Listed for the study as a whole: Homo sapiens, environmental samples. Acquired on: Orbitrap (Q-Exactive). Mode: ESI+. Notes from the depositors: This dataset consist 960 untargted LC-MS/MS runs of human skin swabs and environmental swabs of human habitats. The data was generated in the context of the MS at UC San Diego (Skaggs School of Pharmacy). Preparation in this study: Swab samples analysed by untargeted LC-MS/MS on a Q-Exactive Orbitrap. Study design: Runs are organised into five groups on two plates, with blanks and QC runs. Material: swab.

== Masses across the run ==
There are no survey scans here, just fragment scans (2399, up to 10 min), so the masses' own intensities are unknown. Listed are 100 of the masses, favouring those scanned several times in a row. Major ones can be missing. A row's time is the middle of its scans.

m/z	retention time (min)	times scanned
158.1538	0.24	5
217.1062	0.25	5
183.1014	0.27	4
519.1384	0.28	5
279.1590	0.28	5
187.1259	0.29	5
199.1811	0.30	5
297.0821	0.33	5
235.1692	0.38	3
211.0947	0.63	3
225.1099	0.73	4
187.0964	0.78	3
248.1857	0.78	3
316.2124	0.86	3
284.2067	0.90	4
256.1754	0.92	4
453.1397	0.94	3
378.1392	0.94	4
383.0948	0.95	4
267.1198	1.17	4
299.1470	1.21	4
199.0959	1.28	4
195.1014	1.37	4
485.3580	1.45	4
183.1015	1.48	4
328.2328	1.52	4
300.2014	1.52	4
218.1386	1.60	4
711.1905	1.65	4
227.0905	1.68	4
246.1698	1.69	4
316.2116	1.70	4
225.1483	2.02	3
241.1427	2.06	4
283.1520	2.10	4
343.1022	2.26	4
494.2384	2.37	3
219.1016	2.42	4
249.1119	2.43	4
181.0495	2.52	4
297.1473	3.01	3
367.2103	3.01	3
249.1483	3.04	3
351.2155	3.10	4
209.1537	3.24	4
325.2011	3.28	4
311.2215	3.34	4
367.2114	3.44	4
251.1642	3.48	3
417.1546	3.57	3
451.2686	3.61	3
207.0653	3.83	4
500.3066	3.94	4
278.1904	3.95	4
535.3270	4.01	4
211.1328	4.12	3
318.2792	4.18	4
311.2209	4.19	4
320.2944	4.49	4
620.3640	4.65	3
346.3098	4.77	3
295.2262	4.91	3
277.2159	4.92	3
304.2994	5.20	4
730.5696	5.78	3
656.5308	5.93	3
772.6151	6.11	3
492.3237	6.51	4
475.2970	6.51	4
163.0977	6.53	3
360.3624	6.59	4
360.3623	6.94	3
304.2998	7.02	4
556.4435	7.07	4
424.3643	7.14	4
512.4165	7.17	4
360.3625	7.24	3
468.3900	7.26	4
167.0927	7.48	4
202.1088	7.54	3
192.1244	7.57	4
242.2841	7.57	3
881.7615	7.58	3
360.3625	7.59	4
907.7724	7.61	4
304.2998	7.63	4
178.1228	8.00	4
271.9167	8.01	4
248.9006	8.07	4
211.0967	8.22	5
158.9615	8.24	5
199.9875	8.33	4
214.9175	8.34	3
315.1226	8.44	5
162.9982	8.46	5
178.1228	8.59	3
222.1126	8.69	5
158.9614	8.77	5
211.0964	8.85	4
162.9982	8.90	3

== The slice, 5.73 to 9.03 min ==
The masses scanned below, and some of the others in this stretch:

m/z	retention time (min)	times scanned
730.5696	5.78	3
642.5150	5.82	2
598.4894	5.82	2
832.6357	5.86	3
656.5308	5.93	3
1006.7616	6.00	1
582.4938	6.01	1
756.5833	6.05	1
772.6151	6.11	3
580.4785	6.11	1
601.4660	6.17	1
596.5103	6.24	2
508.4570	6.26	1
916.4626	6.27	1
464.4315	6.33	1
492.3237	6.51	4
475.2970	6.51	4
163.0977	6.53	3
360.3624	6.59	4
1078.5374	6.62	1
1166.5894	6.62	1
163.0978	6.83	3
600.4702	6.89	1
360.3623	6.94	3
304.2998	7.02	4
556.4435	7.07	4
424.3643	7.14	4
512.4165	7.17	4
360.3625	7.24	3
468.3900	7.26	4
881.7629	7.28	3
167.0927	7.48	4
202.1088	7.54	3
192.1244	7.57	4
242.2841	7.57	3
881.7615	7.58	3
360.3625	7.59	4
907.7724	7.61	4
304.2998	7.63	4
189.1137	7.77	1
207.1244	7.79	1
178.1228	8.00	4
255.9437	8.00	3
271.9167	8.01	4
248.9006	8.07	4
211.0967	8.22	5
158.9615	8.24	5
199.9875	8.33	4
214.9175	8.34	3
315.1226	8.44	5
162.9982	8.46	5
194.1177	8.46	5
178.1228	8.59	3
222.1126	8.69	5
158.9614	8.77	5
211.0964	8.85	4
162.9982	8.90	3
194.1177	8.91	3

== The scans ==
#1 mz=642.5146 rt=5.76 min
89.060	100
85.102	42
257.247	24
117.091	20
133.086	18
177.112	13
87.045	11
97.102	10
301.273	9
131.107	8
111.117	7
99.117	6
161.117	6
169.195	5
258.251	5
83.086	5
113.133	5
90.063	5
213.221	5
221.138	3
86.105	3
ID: Ion C33H72NO10+, likely [M+NH4]+ of C33H68O10; structure open. Confidence 1.00.
Candidates for C33H68O10 [M+NH4]+, with the chance of each:
  CCCCCCCCCCCCOCCOCCOCCOCCOCCOCCOCCOCCOCCOC(C)C, p=17%
  not listed, p=83%

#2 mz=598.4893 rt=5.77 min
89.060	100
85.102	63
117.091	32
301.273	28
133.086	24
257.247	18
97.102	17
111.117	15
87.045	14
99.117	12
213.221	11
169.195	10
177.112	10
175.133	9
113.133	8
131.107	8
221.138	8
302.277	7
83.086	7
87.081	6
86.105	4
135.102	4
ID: Ion C31H68NO9+, likely [M+NH4]+ of C31H64O9; structure open. Confidence 1.00.
Candidates for C31H64O9 [M+NH4]+, with the chance of each:
  CCCCCCCCCCCCOCCOCCOCCOCCOCCOCCOCCOCCOC(C)C, p=9%
  CCCCCCCCCCCCOCC(C)OCC(C)OCC(C)OCCOCCOCCOCCOCCO, p=4%
  not listed, p=87%

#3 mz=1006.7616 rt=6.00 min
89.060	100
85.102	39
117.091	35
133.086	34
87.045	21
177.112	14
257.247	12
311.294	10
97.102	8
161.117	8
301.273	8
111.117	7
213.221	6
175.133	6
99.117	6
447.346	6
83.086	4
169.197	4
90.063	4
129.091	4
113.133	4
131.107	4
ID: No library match. No confident formula. By mass alone: 133.086 C6H13O3+, 117.091 C6H13O2+, 89.060 C4H9O2+, 87.045 C4H7O2+, 85.102 C6H13+. Possible markers: 133.086 (polyethylene glycol unit), 89.060 (polyethylene glycol unit).

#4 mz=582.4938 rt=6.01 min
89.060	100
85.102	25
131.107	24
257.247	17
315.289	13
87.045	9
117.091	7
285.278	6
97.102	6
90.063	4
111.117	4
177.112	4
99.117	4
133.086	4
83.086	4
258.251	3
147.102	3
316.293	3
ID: Ion C31H68NO8+, likely [M+NH4]+ of C31H64O8; structure open. Confidence 0.95.

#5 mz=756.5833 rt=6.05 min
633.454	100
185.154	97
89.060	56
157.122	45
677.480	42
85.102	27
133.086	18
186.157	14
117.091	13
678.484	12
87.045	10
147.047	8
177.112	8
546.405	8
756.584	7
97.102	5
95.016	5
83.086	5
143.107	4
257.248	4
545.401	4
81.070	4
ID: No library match. No confident formula. By mass alone: 157.122 C9H17O2+, 133.086 C6H13O3+, 117.091 C6H13O2+, 89.060 C4H9O2+, 85.102 C6H13+. Possible markers: 133.086 (polyethylene glycol unit), 89.060 (polyethylene glycol unit).

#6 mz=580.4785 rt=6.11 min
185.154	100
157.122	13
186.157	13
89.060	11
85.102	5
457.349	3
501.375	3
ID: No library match. Candidate ion formulas, none certain: C31H66NO8+ 0.80. By mass alone: 157.122 C9H17O2+, 89.060 C4H9O2+, 85.102 C6H13+.

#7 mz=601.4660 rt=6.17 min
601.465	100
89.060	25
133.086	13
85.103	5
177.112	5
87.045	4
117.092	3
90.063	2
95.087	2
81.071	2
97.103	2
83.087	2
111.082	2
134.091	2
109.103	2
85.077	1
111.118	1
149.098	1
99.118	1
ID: [M+Na]+ of C32H66O8; a weak lead is CCCCCCCCCCCCCCCCCCOCCOCCOCCOCCOCCOCCOCCO or something close to it. Another ion of the same compound would help confirm this. Confidence 0.59.

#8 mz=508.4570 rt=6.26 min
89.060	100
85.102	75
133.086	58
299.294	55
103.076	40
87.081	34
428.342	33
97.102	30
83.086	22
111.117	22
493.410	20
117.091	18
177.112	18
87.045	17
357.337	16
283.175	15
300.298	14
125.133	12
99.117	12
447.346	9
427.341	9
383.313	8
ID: Ion C28H62NO6+, likely [M+NH4]+ of C28H58O6; structure open. Confidence 0.93.
Candidates for C28H58O6 [M+NH4]+, with the chance of each:
  CCCCCCCCCCCCCCCCOCC(C)OCC(C)OCCOCCOCCO (in silico), p=4%
  2-[2-[2-[2-(2-octadecoxyethoxy)ethoxy]ethoxy]ethoxy]ethanol, CCCCCCCCCCCCCCCCCCOCCOCCOCCOCCOCCO, p=4%
  CCCCCCCCCCCCCCCOCC(C)OCC(C)OCC(C)OCCOCCO, p=4%
  not listed, p=88%

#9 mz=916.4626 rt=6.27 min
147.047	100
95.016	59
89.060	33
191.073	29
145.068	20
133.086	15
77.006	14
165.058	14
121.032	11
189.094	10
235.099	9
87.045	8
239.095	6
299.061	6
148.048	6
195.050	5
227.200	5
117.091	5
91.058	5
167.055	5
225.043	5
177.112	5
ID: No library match. No confident formula. By mass alone: 133.086 C6H13O3+, 89.060 C4H9O2+, 87.045 C4H7O2+. Possible markers: 133.086 (polyethylene glycol unit), 89.060 (polyethylene glycol unit).

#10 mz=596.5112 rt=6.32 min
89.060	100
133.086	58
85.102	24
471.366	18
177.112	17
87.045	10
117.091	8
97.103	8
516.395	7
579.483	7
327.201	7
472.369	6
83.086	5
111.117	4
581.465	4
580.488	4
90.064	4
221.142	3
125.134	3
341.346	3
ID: Appears at about the same time as scan 7, and the two masses fit one molecule, C32H66O8, as [M+Na]+ there and [M+NH4]+ here. [M+NH4]+ of C32H66O8; a weak lead is CCCCCCCCCCCCCCCCCCOCCOCCOCCOCCOCCOCCOCCO or something close to it. Confidence 0.66.

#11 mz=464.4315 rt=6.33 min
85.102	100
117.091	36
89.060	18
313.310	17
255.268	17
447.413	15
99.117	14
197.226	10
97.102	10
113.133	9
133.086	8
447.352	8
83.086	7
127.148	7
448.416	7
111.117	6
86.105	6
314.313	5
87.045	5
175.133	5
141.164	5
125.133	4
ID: Ion C26H58NO5+, likely [M+NH4]+ of C26H54O5; structure open. Confidence 0.96.
Candidates for C26H54O5 [M+NH4]+, with the chance of each:
  CCCCCCCCCCCCCCOCC(C)OCC(C)OCC(C)OCC(C)O (in silico), p=19%
  not listed, p=81%

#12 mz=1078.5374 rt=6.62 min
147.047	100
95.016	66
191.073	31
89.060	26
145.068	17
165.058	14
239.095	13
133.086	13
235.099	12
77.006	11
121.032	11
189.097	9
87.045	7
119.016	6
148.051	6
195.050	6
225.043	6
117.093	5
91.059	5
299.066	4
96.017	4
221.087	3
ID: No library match. No confident formula. By mass alone: 133.086 C6H13O3+, 89.060 C4H9O2+. Possible markers: 89.060 (polyethylene glycol unit).

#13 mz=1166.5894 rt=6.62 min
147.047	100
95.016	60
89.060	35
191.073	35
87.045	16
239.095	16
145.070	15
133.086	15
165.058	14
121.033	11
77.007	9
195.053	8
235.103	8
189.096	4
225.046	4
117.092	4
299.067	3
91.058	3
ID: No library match. No confident formula. By mass alone: 133.086 C6H13O3+, 89.060 C4H9O2+, 87.045 C4H7O2+. Possible markers: 133.086 (polyethylene glycol unit), 89.060 (polyethylene glycol unit).

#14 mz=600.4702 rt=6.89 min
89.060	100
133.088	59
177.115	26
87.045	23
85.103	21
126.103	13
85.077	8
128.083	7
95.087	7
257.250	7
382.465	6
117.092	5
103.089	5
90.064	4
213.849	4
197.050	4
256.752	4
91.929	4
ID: Tentative composition C30H66NO10+. A better scan would help confirm this. Confidence 0.89.

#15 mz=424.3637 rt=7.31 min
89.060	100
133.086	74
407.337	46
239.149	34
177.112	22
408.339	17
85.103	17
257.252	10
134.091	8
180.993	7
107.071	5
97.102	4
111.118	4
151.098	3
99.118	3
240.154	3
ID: [M+NH4]+ of C22H46O6: Laureth-5, CCCCCCCCCCCCOCCOCCOCCOCCOCCO, or an isomer much like it. Confidence 0.93.
Candidates for C22H46O6 [M+NH4]+, with the chance of each:
  Laureth-5, CCCCCCCCCCCCOCCOCCOCCOCCOCCO, p=40%
  not listed, p=60%

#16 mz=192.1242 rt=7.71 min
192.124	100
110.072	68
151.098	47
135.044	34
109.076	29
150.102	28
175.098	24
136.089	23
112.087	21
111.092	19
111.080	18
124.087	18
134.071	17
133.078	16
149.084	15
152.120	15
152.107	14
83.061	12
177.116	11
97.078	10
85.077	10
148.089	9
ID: Composition C9H14N5+; not identified further. Confidence 1.00.

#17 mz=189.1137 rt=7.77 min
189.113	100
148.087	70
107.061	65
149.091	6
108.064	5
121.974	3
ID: Composition C10H13N4+; not identified further. Confidence 0.99.

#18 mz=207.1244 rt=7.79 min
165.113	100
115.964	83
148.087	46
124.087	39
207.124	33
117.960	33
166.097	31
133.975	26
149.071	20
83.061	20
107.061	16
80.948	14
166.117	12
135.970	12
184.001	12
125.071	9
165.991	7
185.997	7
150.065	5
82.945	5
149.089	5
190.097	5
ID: Composition C10H15N4O+; not identified further. Confidence 0.95.

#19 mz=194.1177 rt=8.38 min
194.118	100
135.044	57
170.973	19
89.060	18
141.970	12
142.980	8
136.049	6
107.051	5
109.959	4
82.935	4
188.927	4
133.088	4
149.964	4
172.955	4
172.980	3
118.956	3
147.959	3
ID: Composition C11H16NO2+; not identified further. Confidence 0.90.

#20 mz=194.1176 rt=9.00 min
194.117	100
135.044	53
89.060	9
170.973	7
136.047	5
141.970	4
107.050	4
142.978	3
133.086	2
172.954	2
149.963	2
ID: Composition C11H16NO2+; not identified further. Confidence 0.99.

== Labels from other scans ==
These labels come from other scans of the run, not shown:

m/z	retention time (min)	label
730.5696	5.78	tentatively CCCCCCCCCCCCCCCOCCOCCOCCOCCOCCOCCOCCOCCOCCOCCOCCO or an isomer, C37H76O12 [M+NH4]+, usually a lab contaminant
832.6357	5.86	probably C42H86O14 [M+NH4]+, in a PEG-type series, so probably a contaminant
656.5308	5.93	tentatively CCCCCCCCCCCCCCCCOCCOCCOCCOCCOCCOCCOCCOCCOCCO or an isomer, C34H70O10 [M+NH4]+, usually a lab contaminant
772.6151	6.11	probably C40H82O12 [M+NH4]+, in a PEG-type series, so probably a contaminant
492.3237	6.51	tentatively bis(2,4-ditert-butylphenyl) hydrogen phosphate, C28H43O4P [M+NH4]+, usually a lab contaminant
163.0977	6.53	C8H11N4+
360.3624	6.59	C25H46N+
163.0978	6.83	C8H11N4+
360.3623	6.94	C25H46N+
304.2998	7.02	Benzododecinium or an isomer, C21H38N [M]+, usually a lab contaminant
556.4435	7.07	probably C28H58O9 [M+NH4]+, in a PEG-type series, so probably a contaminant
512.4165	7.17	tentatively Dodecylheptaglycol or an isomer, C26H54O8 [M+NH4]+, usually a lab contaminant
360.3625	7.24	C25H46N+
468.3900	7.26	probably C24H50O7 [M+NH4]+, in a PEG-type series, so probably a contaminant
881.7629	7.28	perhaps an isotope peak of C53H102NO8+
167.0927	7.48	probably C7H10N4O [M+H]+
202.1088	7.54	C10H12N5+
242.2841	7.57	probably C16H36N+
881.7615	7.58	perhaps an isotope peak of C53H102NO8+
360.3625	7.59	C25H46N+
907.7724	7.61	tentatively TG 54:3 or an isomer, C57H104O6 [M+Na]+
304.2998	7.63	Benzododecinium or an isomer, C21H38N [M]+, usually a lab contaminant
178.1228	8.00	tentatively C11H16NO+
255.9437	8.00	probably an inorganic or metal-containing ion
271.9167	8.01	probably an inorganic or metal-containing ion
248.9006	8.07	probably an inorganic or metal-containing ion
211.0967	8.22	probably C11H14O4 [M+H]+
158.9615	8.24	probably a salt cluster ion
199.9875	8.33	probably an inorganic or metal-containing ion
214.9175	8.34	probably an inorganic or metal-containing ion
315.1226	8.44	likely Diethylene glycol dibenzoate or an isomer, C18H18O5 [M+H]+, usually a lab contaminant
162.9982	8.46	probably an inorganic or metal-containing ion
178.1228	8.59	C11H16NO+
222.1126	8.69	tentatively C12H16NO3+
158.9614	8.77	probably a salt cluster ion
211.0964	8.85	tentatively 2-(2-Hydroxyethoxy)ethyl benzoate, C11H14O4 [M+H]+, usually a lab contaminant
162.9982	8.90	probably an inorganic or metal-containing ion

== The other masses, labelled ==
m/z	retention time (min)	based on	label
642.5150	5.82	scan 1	probably C33H68O10 [M+NH4]+, in a PEG-type series, so probably a contaminant
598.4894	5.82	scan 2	probably C31H64O9 [M+NH4]+, in a PEG-type series, so probably a contaminant
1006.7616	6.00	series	probably an ethoxylated polymer, one of a series with steps of C2H4O
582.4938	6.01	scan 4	probably C31H64O8 [M+NH4]+, in a PEG-type series, so probably a contaminant
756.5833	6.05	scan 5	not assigned
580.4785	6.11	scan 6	not assigned
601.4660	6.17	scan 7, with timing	probably [M+Na]+ of the molecule that gives 596.5103 (tentatively CCCCCCCCCCCCCCCCCCOCCOCCOCCOCCOCCOCCOCCO or an isomer), usually a lab contaminant
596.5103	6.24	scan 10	tentatively CCCCCCCCCCCCCCCCCCOCCOCCOCCOCCOCCOCCOCCO or an isomer, C32H66O8 [M+NH4]+, usually a lab contaminant
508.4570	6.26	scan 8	probably C28H58O6 [M+NH4]+, in a PEG-type series, so probably a contaminant
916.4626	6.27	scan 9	not assigned
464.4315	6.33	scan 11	probably C26H54O5 [M+NH4]+, in a PEG-type series, so probably a contaminant
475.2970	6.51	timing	probably [M+H]+ of the molecule that gives 492.3237 (C28H43O4P), usually a lab contaminant
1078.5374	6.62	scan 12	not assigned
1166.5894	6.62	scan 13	not assigned
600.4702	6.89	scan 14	tentatively C30H66NO10+, in a PEG-type series, so probably a contaminant
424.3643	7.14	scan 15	Laureth-5 or an isomer, C22H46O6 [M+NH4]+, usually a lab contaminant
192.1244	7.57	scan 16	C9H14N5+
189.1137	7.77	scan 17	C10H13N4+
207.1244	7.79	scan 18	C10H15N4O+
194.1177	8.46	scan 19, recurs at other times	C11H16NO2+ (perhaps background, or a peak's tail)
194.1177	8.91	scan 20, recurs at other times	C11H16NO2+ (perhaps background, or a peak's tail)

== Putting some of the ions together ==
- At 6.24 min, 2 masses probably come from one molecule, tentatively CCCCCCCCCCCCCCCCCCOCCOCCOCCOCCOCCOCCOCCO or an isomer (C32H66O8), usually a lab contaminant: 596.5103 [M+NH4]+ and 601.4660 [M+Na]+.
- At 6.51 min, 2 masses probably come from one molecule, tentatively bis(2,4-ditert-butylphenyl) hydrogen phosphate (C28H43O4P), usually a lab contaminant: 492.3237 [M+NH4]+ and 475.2970 [M+H]+.